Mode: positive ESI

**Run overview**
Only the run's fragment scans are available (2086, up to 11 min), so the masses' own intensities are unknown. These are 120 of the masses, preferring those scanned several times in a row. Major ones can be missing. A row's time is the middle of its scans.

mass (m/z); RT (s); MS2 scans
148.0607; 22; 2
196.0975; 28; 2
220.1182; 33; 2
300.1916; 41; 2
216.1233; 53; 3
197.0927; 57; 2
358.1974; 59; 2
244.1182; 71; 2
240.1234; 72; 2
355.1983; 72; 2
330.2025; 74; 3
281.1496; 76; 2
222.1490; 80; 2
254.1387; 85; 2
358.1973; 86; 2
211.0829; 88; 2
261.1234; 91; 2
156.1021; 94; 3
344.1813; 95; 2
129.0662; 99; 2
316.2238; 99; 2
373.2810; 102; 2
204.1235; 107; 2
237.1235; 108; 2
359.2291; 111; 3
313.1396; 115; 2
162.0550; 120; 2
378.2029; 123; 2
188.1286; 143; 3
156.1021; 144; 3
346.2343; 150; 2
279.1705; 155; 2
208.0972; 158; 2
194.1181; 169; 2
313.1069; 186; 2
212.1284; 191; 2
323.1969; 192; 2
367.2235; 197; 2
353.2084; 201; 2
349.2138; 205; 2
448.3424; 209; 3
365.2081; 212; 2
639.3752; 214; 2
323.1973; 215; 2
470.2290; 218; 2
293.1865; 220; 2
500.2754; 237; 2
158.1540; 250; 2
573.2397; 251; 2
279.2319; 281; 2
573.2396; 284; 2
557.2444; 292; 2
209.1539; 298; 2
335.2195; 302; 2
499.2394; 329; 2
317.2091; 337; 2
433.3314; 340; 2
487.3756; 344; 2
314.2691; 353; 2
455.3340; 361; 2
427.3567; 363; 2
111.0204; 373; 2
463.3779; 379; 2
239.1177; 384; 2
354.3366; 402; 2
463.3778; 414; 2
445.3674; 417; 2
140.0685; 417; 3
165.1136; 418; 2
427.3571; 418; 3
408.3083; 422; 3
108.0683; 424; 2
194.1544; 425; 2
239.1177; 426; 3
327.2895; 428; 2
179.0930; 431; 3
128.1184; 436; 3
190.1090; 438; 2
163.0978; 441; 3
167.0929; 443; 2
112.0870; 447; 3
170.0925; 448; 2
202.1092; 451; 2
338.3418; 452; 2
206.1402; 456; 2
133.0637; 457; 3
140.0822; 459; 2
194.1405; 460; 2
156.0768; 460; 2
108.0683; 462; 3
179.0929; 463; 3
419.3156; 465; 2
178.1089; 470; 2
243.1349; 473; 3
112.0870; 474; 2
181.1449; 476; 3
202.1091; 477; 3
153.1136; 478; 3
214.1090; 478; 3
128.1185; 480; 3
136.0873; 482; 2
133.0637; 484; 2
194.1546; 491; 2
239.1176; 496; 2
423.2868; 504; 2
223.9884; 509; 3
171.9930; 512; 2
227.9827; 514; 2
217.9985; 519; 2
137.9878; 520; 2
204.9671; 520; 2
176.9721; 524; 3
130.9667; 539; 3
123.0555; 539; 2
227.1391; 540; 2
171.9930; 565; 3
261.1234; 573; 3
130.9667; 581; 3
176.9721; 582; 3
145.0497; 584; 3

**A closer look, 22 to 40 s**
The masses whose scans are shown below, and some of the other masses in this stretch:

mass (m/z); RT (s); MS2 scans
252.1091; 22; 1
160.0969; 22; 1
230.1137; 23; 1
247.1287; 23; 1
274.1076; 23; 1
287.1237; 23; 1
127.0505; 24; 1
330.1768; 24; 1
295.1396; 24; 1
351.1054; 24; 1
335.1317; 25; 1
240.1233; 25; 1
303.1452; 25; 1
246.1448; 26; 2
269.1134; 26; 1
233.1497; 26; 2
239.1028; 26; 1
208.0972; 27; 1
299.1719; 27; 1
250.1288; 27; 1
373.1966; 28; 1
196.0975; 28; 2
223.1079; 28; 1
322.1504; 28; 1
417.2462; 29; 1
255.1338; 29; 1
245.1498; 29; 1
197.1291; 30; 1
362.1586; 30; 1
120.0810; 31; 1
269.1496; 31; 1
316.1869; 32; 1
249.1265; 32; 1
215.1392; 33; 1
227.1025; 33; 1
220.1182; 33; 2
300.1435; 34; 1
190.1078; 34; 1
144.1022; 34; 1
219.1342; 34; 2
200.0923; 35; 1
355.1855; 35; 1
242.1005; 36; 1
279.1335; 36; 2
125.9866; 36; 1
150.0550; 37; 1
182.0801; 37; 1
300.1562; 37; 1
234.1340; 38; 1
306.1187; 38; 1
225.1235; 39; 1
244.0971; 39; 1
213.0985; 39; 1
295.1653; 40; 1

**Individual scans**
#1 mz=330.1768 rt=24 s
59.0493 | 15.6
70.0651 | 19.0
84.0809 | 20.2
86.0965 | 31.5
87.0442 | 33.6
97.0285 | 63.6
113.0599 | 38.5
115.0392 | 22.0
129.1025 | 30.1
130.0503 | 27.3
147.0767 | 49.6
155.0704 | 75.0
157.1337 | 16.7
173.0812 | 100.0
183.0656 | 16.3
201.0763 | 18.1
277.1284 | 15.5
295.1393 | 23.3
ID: Ion formula C12H28NO9+; adduct and structure open.
Peak assignments: 295.1393 C12H23O8+ (H2O + NH3 lost); 277.1284 C12H21O7+ (2 H2O + NH3 lost); 201.0763 C9H13O5+; 183.0656 C9H11O4+; 173.0812 C8H13O4+; 155.0704 C8H11O3+; 115.0392 C5H7O3+; 113.0599 C6H9O2+; 97.0285 C5H5O2+; 87.0442 C4H7O2+; 59.0493 C3H7O+

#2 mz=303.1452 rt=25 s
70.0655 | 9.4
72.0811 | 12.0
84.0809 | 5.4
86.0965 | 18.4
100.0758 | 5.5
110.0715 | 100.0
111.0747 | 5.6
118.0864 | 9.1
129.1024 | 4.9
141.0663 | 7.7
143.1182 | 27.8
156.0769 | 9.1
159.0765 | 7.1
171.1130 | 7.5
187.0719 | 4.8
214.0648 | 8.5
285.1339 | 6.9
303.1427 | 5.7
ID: Tentatively Histidinyl-Phenylalanine, NC(Cc1cnc[nH]1)C(=O)NC(Cc1ccccc1)C(=O)O or a related isomer (C15H18N4O3, [M+H]+). Class: Carboxylic acids and derivatives.
Structure candidates for C15H18N4O3 [M+H]+, most likely first: Histidinyl-Phenylalanine, NC(Cc1cnc[nH]1)C(=O)NC(Cc1ccccc1)C(=O)O 0.14; Phe-his, NC(Cc1ccccc1)C(=O)NC(Cc1cnc[nH]1)C(=O)O 0.06; not listed 0.80
Peak assignments: 303.1427 C15H19N4O3+ precursor; 171.1130 C8H15N2O2+; 159.0765 C6H11N2O3+; 156.0769 C6H10N3O2+; 143.1182 C7H15N2O+; 141.0663 C6H9N2O2+; 129.1024 C6H13N2O+; 118.0864 C5H12NO2+; 110.0715 C5H8N3+; 100.0758 C5H10NO+; 86.0965 C5H12N+; 84.0809 C5H10N+; 72.0811 C4H10N+; 70.0655 C4H8N+

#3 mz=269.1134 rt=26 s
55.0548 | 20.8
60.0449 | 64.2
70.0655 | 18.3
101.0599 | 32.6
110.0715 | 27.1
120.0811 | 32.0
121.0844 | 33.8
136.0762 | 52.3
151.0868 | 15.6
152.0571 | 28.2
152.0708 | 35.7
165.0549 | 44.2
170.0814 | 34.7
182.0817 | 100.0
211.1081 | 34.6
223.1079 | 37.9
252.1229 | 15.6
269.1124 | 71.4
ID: Ion formula C12H17N2O5+; adduct and structure open.
Peak assignments: 269.1124 C12H17N2O5+ precursor; 223.1079 C11H15N2O3+ (CH2O2 lost); 211.1081 C10H15N2O3+ (C2H2O2 lost); 182.0817 C9H12NO3+ (C3H5NO2 lost); 170.0814 C8H12NO3+ (C4H5NO2 lost); 165.0549 C9H9O3+; 152.0708 C8H10NO2+; 151.0868 C8H11N2O+; 136.0762 C8H10NO+; 120.0811 C8H10N+; 101.0599 C5H9O2+; 70.0655 C4H8N+; 60.0449 C2H6NO+; 55.0548 C4H7+

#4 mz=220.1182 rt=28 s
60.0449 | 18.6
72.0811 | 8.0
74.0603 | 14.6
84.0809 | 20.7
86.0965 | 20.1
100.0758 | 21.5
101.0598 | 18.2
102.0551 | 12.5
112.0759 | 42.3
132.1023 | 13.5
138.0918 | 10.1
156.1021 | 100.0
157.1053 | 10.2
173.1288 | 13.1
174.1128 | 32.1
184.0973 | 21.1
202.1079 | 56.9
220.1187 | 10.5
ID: Ion formula C9H18NO5+; adduct and structure open.
Peak assignments: 220.1187 C9H18NO5+ precursor; 202.1079 C9H16NO4+ (H2O lost); 184.0973 C9H14NO3+ (2 H2O lost); 174.1128 C8H16NO3+ (CH2O2 lost); 156.1021 C8H14NO2+ (CH2O2 + H2O lost); 138.0918 C8H12NO+; 132.1023 C6H14NO2+ (C3H4O3 lost); 112.0759 C6H10NO+; 102.0551 C4H8NO2+; 101.0598 C5H9O2+; 100.0758 C5H10NO+; 86.0965 C5H12N+; 84.0809 C5H10N+; 74.0603 C3H8NO+; 72.0811 C4H10N+; 60.0449 C2H6NO+

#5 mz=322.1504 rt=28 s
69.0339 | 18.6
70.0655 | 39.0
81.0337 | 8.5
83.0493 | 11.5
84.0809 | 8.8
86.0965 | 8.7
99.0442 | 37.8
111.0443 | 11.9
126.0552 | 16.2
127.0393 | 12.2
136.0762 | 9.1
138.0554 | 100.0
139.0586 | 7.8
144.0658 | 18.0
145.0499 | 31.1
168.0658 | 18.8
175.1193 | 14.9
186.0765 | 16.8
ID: Likely formula C13H23NO8 ([M+H]+, ion C13H24NO8+).
Peak assignments: 186.0765 C8H12NO4+; 168.0658 C8H10NO3+; 145.0499 C6H9O4+; 144.0658 C6H10NO3+; 138.0554 C7H8NO2+; 136.0762 C8H10NO+; 127.0393 C6H7O3+; 126.0552 C6H8NO2+; 111.0443 C6H7O2+; 99.0442 C5H7O2+; 86.0965 C5H12N+; 84.0809 C5H10N+; 83.0493 C5H7O+; 81.0337 C5H5O+; 70.0655 C4H8N+; 69.0339 C4H5O+

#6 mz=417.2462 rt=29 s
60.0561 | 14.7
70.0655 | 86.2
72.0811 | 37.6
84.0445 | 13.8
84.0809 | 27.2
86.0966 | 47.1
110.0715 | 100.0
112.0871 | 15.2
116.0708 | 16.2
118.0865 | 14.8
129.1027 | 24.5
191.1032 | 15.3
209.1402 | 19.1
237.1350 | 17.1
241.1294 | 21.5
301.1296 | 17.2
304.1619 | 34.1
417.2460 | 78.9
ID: Likely formula C17H32N6O6 ([M+H]+, ion C17H33N6O6+).
Peak assignments: 417.2460 C17H33N6O6+ precursor; 304.1619 C11H22N5O5+; 241.1294 C10H17N4O3+; 237.1350 C11H17N4O2+; 209.1402 C10H17N4O+; 191.1032 C7H15N2O4+; 129.1027 C6H13N2O+; 118.0865 C5H12NO2+; 116.0708 C5H10NO2+; 112.0871 C5H10N3+; 110.0715 C5H8N3+; 86.0966 C5H12N+; 84.0809 C5H10N+; 84.0445 C4H6NO+; 72.0811 C4H10N+; 70.0655 C4H8N+

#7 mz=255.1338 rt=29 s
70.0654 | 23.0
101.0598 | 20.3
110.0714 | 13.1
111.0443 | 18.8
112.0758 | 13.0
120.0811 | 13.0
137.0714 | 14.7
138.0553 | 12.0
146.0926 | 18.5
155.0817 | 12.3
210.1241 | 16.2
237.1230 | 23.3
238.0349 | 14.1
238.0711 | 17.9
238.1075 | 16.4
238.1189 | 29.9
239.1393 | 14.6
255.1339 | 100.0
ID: Tentative composition C12H19N2O4+. A better scan would help confirm this.
Peak assignments: 255.1339 C12H19N2O4+ precursor; 238.1075 C12H16NO4+ (NH3 lost); 237.1230 C12H17N2O3+ (H2O lost); 155.0817 C7H11N2O2+; 138.0553 C7H8NO2+; 137.0714 C7H9N2O+; 120.0811 C8H10N+; 112.0758 C6H10NO+; 111.0443 C6H7O2+; 101.0598 C5H9O2+; 70.0654 C4H8N+

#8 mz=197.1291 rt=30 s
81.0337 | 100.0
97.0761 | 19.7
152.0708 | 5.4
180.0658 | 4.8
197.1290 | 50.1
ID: Tentative composition C10H17N2O2+.
Peak assignments: 197.1290 C10H17N2O2+ precursor; 152.0708 C8H10NO2+ (C2H7N lost); 97.0761 C5H9N2+; 81.0337 C5H5O+

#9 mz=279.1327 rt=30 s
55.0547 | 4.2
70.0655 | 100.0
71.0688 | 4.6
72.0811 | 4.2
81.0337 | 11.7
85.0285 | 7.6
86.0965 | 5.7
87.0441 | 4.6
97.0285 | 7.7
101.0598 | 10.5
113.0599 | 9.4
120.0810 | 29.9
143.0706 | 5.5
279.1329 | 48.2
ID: Tentatively prolyltyrosine, O=C(O)C(Cc1ccc(O)cc1)NC(=O)C1CCCN1 or a related isomer (C14H18N2O4, [M+H]+).
Peak assignments: 279.1329 C14H19N2O4+ precursor; 143.0706 C7H11O3+; 120.0810 C8H10N+; 113.0599 C6H9O2+; 101.0598 C5H9O2+; 97.0285 C5H5O2+; 87.0441 C4H7O2+; 86.0965 C5H12N+; 85.0285 C4H5O2+; 81.0337 C5H5O+; 72.0811 C4H10N+; 70.0655 C4H8N+; 55.0547 C4H7+

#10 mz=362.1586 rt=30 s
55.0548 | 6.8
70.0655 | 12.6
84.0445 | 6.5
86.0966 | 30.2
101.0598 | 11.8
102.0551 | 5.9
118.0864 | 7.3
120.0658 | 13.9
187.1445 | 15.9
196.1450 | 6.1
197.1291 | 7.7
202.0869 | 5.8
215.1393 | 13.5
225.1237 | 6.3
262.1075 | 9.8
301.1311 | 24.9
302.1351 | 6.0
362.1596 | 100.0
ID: Small ions: 120.0658 C4H10NO3+, 118.0864 C5H12NO2+, 102.0551 C4H8NO2+, 101.0598 C5H9O2+, 86.0966 C5H12N+, 84.0445 C4H6NO+, 70.0655 C4H8N+, 55.0548 C4H7+.

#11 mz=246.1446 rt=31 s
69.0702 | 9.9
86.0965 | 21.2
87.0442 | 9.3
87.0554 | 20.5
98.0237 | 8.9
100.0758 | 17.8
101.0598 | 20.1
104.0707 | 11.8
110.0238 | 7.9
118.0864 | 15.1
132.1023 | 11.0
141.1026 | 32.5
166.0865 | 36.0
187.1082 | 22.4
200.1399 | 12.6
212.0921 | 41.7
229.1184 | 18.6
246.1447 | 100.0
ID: Likely formula C10H19N3O4 ([M+H]+, ion C10H20N3O4+).
Structure candidates for C10H19N3O4 [M+H]+, most likely first: Asparaginyl-Isoleucine, CCC(C)C(NC(=O)C(N)CC(N)=O)C(=O)O 0.11; Asn-Leu, CC(C)CC(NC(=O)C(N)CC(N)=O)C(=O)O 0.05; not listed 0.84
Peak assignments: 246.1447 C10H20N3O4+ precursor; 229.1184 C10H17N2O4+ (NH3 lost); 200.1399 C9H18N3O2+ (CH2O2 lost); 187.1082 C8H15N2O3+ (C2H5NO lost); 166.0865 C9H12NO2+; 141.1026 C7H13N2O+; 132.1023 C6H14NO2+; 118.0864 C5H12NO2+; 110.0238 C5H4NO2+; 104.0707 C4H10NO2+; 101.0598 C5H9O2+; 100.0758 C5H10NO+; 98.0237 C4H4NO2+; 87.0554 C3H7N2O+; 87.0442 C4H7O2+; 86.0965 C5H12N+; 69.0702 C5H9+

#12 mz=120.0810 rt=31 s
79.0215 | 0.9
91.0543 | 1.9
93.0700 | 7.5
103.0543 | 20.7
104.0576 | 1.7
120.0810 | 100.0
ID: Ion formula C8H10N+; adduct and structure open.
Peak assignments: 120.0810 C8H10N+ precursor; 103.0543 C8H7+ (NH3 lost); 93.0700 C7H9+ (HCN lost); 91.0543 C7H7+ (CH3N lost)

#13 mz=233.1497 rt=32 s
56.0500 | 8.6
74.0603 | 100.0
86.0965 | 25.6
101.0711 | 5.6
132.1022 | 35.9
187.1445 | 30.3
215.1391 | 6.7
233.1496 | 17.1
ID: Likely formula C10H20N2O4 ([M+H]+, ion C10H21N2O4+).
Peak assignments: 233.1496 C10H21N2O4+ precursor; 215.1391 C10H19N2O3+ (H2O lost); 187.1445 C9H19N2O2+ (CH2O2 lost); 132.1022 C6H14NO2+; 101.0711 C4H9N2O+; 86.0965 C5H12N+; 74.0603 C3H8NO+; 56.0500 C3H6N+

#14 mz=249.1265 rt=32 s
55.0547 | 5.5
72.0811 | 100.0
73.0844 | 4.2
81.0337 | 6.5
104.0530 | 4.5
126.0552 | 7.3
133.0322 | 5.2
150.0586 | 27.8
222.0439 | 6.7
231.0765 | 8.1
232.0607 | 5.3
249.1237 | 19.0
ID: Likely formula C10H20N2O3S ([M+H]+, ion C10H21N2O3S+).
Peak assignments: 150.0586 C5H12NO2S+ (C5H9NO lost); 133.0322 C5H9O2S+; 126.0552 C6H8NO2+; 104.0530 C4H10NS+; 81.0337 C5H5O+; 72.0811 C4H10N+; 55.0547 C4H7+

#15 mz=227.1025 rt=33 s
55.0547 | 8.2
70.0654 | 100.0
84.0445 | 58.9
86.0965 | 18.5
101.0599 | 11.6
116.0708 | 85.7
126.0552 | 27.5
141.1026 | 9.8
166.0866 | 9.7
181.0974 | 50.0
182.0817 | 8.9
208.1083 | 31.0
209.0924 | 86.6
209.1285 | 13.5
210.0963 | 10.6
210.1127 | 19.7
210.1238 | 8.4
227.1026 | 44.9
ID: [M+H]+ of C10H14N2O4; probably Cyclo(Pro-Glu), O=C(O)CCC1NC(=O)C2CCCN2C1=O or a near isomer. Class: Carboxylic acids and derivatives.
Peak assignments: 227.1026 C10H15N2O4+ precursor; 209.0924 C10H13N2O3+ (H2O lost); 182.0817 C9H12NO3+ (CH3NO lost); 181.0974 C9H13N2O2+ (CH2O2 lost); 166.0866 C9H12NO2+ (CH3NO2 lost); 141.1026 C7H13N2O+ (C3H2O3 lost); 126.0552 C6H8NO2+; 116.0708 C5H10NO2+; 101.0599 C5H9O2+; 86.0965 C5H12N+; 84.0445 C4H6NO+; 70.0654 C4H8N+; 55.0547 C4H7+

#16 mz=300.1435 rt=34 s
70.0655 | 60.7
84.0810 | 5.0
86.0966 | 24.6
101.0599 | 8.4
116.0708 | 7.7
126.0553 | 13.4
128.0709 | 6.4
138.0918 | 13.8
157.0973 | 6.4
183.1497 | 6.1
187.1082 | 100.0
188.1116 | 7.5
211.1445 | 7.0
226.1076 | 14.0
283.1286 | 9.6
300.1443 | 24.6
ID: Mass differences fit C6H10O5 to 138.0918. Small ions: 157.0973 C7H13N2O2+, 138.0918 C8H12NO+, 128.0709 C6H10NO2+, 126.0553 C6H8NO2+, 116.0708 C5H10NO2+, 101.0599 C5H9O2+, 86.0966 C5H12N+, 84.0810 C5H10N+, 70.0655 C4H8N+.

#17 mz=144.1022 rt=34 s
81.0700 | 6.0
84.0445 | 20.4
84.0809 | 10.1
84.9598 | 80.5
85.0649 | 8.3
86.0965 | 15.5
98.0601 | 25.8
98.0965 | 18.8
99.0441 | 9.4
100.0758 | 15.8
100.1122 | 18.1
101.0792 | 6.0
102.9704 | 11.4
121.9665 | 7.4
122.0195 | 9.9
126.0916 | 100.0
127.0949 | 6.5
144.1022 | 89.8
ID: Ion formula C7H14NO2+; adduct and structure open.
Peak assignments: 144.1022 C7H14NO2+ precursor; 126.0916 C7H12NO+ (H2O lost); 100.1122 C6H14N+ (CO2 lost); 100.0758 C5H10NO+ (C2H4O lost); 99.0441 C5H7O2+ (C2H7N lost); 98.0965 C6H12N+ (CH2O2 lost); 98.0601 C5H8NO+ (C2H6O lost); 86.0965 C5H12N+ (C2H2O2 lost); 85.0649 C5H9O+ (C2H5NO lost); 84.0809 C5H10N+ (C2H4O2 lost); 84.0445 C4H6NO+ (C3H8O lost); 81.0700 C6H9+ (CH5NO2 lost)

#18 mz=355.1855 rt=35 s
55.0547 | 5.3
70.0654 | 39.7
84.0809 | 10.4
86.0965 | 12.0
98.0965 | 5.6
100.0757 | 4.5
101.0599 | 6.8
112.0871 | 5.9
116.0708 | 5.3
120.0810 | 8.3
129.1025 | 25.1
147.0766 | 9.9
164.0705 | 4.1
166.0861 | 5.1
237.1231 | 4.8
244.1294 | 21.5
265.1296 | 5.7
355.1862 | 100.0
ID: Small ions: 147.0766 C5H11N2O3+, 129.1025 C6H13N2O+, 120.0810 C8H10N+, 116.0708 C5H10NO2+, 112.0871 C5H10N3+, 101.0599 C5H9O2+, 100.0757 C5H10NO+, 98.0965 C6H12N+, 86.0965 C5H12N+, 84.0809 C5H10N+, 70.0654 C4H8N+, 55.0547 C4H7+.

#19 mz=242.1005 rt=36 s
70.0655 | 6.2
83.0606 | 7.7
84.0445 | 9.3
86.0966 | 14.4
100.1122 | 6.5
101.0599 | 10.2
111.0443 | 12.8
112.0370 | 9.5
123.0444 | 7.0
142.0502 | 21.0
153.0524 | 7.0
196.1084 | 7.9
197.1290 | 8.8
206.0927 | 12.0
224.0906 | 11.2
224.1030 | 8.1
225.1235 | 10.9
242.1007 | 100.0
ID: [M+Na]+ of C9H17NO5; probably pantothenic acid, CC(C)(CO)C(O)C(=O)NCCC(=O)O or a near isomer. A better scan would help confirm this.
Structure candidates for C9H17NO5 [M+Na]+, most likely first: pantothenic acid, CC(C)(CO)C(O)C(=O)NCCC(=O)O 0.45; not listed 0.55
Peak assignments: 242.1007 C9H17NNaO5+ precursor; 224.0906 C9H15NNaO4+ (H2O lost); 153.0524 C6H10NaO3+ (C3H7NO2 lost); 142.0502 C6H8NO3+; 123.0444 C7H7O2+; 112.0370 C3H7NNaO2+; 111.0443 C6H7O2+; 101.0599 C5H9O2+; 100.1122 C6H14N+; 86.0966 C5H12N+; 84.0445 C4H6NO+; 70.0655 C4H8N+

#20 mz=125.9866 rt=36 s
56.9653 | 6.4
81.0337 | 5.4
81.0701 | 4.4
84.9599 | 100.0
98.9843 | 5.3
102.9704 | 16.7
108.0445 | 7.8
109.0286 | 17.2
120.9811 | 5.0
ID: Likely calcium adduct ion: CaC3H4NO2+.

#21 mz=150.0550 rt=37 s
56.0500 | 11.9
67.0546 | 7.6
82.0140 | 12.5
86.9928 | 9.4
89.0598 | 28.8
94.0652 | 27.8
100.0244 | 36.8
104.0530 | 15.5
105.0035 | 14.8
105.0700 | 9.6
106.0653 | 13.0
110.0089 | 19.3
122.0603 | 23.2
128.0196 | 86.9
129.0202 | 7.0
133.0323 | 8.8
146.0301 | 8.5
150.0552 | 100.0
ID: Tentative composition C8H8NO2+. Some main peaks are unassigned, so the spectrum may be mixed.

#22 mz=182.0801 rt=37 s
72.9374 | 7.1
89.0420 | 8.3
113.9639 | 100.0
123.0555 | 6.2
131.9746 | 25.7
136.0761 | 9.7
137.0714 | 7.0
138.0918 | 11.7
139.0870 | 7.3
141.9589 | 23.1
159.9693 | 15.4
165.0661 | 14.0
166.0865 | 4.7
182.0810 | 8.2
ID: Small ions: 138.0918 C8H12NO+, 137.0714 C7H9N2O+, 136.0761 C8H10NO+, 123.0555 C6H7N2O+.

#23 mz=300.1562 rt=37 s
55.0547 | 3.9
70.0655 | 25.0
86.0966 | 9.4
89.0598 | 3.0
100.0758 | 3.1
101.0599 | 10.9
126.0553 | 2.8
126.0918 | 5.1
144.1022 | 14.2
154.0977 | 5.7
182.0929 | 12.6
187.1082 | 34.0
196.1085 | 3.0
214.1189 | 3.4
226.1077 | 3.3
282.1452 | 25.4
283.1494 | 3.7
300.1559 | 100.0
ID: Tentative composition C13H22N3O5+. A better scan would help confirm this.
Peak assignments: 300.1559 C13H22N3O5+ precursor; 282.1452 C13H20N3O4+ (H2O lost); 226.1077 C11H16NO4+ (C2H6N2O lost); 214.1189 C9H16N3O3+ (C4H6O2 lost); 196.1085 C9H14N3O2+; 187.1082 C8H15N2O3+; 182.0929 C8H12N3O2+; 154.0977 C7H12N3O+; 144.1022 C7H14NO2+; 126.0918 C7H12NO+; 126.0553 C6H8NO2+; 101.0599 C5H9O2+; 100.0758 C5H10NO+; 89.0598 C4H9O2+; 86.0966 C5H12N+; 70.0655 C4H8N+; 55.0547 C4H7+

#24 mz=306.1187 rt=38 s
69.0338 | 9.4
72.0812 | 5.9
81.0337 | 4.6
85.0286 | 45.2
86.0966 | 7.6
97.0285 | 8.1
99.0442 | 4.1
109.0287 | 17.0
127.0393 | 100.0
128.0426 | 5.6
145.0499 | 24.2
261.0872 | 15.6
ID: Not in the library, but it fragments like 2-methyl-3-[(2S,3R,4S,5S,6R)-3,4,5-trihydroxy-6-(hydroxymethyl)oxan-2-yl]oxypyran-4-one (Cc1occc(=O)c1OC1OC(CO)C(O)C(O)C1O) offset by +17.0265 = +H3N. Ion formula C12H20NO8+. The link is tentative.
Peak assignments: 145.0499 C6H9O4+; 127.0393 C6H7O3+; 109.0287 C6H5O2+; 97.0285 C5H5O2+; 85.0286 C4H5O2+; 81.0337 C5H5O+; 69.0338 C4H5O+

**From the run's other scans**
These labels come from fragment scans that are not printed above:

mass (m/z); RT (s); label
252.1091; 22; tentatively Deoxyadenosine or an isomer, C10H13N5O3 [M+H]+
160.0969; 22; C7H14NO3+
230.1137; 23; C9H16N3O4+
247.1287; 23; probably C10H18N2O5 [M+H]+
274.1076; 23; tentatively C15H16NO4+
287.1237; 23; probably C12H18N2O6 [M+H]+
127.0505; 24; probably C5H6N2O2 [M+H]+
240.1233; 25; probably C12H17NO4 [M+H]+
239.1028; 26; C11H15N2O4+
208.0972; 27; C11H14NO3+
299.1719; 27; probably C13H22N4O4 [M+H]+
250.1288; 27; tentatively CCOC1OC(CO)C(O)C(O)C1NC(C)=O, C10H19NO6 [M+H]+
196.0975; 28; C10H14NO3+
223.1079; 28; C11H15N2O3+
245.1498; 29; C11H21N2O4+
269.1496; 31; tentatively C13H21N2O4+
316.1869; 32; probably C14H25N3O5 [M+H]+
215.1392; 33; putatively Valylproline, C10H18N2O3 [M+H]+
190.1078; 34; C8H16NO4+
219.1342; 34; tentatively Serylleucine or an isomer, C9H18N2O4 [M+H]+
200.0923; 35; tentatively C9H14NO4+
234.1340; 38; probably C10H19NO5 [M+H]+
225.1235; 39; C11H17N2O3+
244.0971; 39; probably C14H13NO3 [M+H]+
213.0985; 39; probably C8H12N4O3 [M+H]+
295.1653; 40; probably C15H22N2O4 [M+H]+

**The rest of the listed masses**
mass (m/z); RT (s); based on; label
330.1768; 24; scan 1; C12H28NO9+
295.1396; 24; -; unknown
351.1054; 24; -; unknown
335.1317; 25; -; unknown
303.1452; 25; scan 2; tentatively Histidinyl-Phenylalanine or an isomer, C15H18N4O3 [M+H]+
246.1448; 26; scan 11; probably C10H19N3O4 [M+H]+
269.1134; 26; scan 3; C12H17N2O5+
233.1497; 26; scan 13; probably C10H20N2O4 [M+H]+
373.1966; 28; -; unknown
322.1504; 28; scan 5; probably C13H23NO8 [M+H]+
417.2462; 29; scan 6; probably C17H32N6O6 [M+H]+
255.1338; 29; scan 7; tentatively C12H19N2O4+
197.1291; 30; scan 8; tentatively C10H17N2O2+
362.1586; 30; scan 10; unknown
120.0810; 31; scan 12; C8H10N+
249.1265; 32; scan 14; probably C10H20N2O3S [M+H]+
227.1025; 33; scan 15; likely Cyclo(Pro-Glu) or an isomer, C10H14N2O4 [M+H]+
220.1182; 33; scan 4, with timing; probably [M+H]+ of the molecule that gives 242.1005 (likely pantothenic acid or an isomer)
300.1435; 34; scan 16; unknown
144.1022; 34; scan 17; C7H14NO2+
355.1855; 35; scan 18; unknown
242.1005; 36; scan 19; likely pantothenic acid or an isomer, C9H17NO5 [M+Na]+
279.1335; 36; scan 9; tentatively prolyltyrosine or an isomer, C14H18N2O4 [M+H]+
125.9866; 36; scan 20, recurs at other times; probably a calcium adduct ion (perhaps background, or a peak's tail)
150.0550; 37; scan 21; tentatively C8H8NO2+ (the spectrum may be mixed)
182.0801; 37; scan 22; unknown
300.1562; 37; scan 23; tentatively C13H22N3O5+
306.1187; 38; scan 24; C12H20NO8+

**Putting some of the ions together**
- At 36 s, 2 masses probably come from one molecule, likely pantothenic acid or an isomer (C9H17NO5): 242.1005 [M+Na]+ and 220.1182 [M+H]+.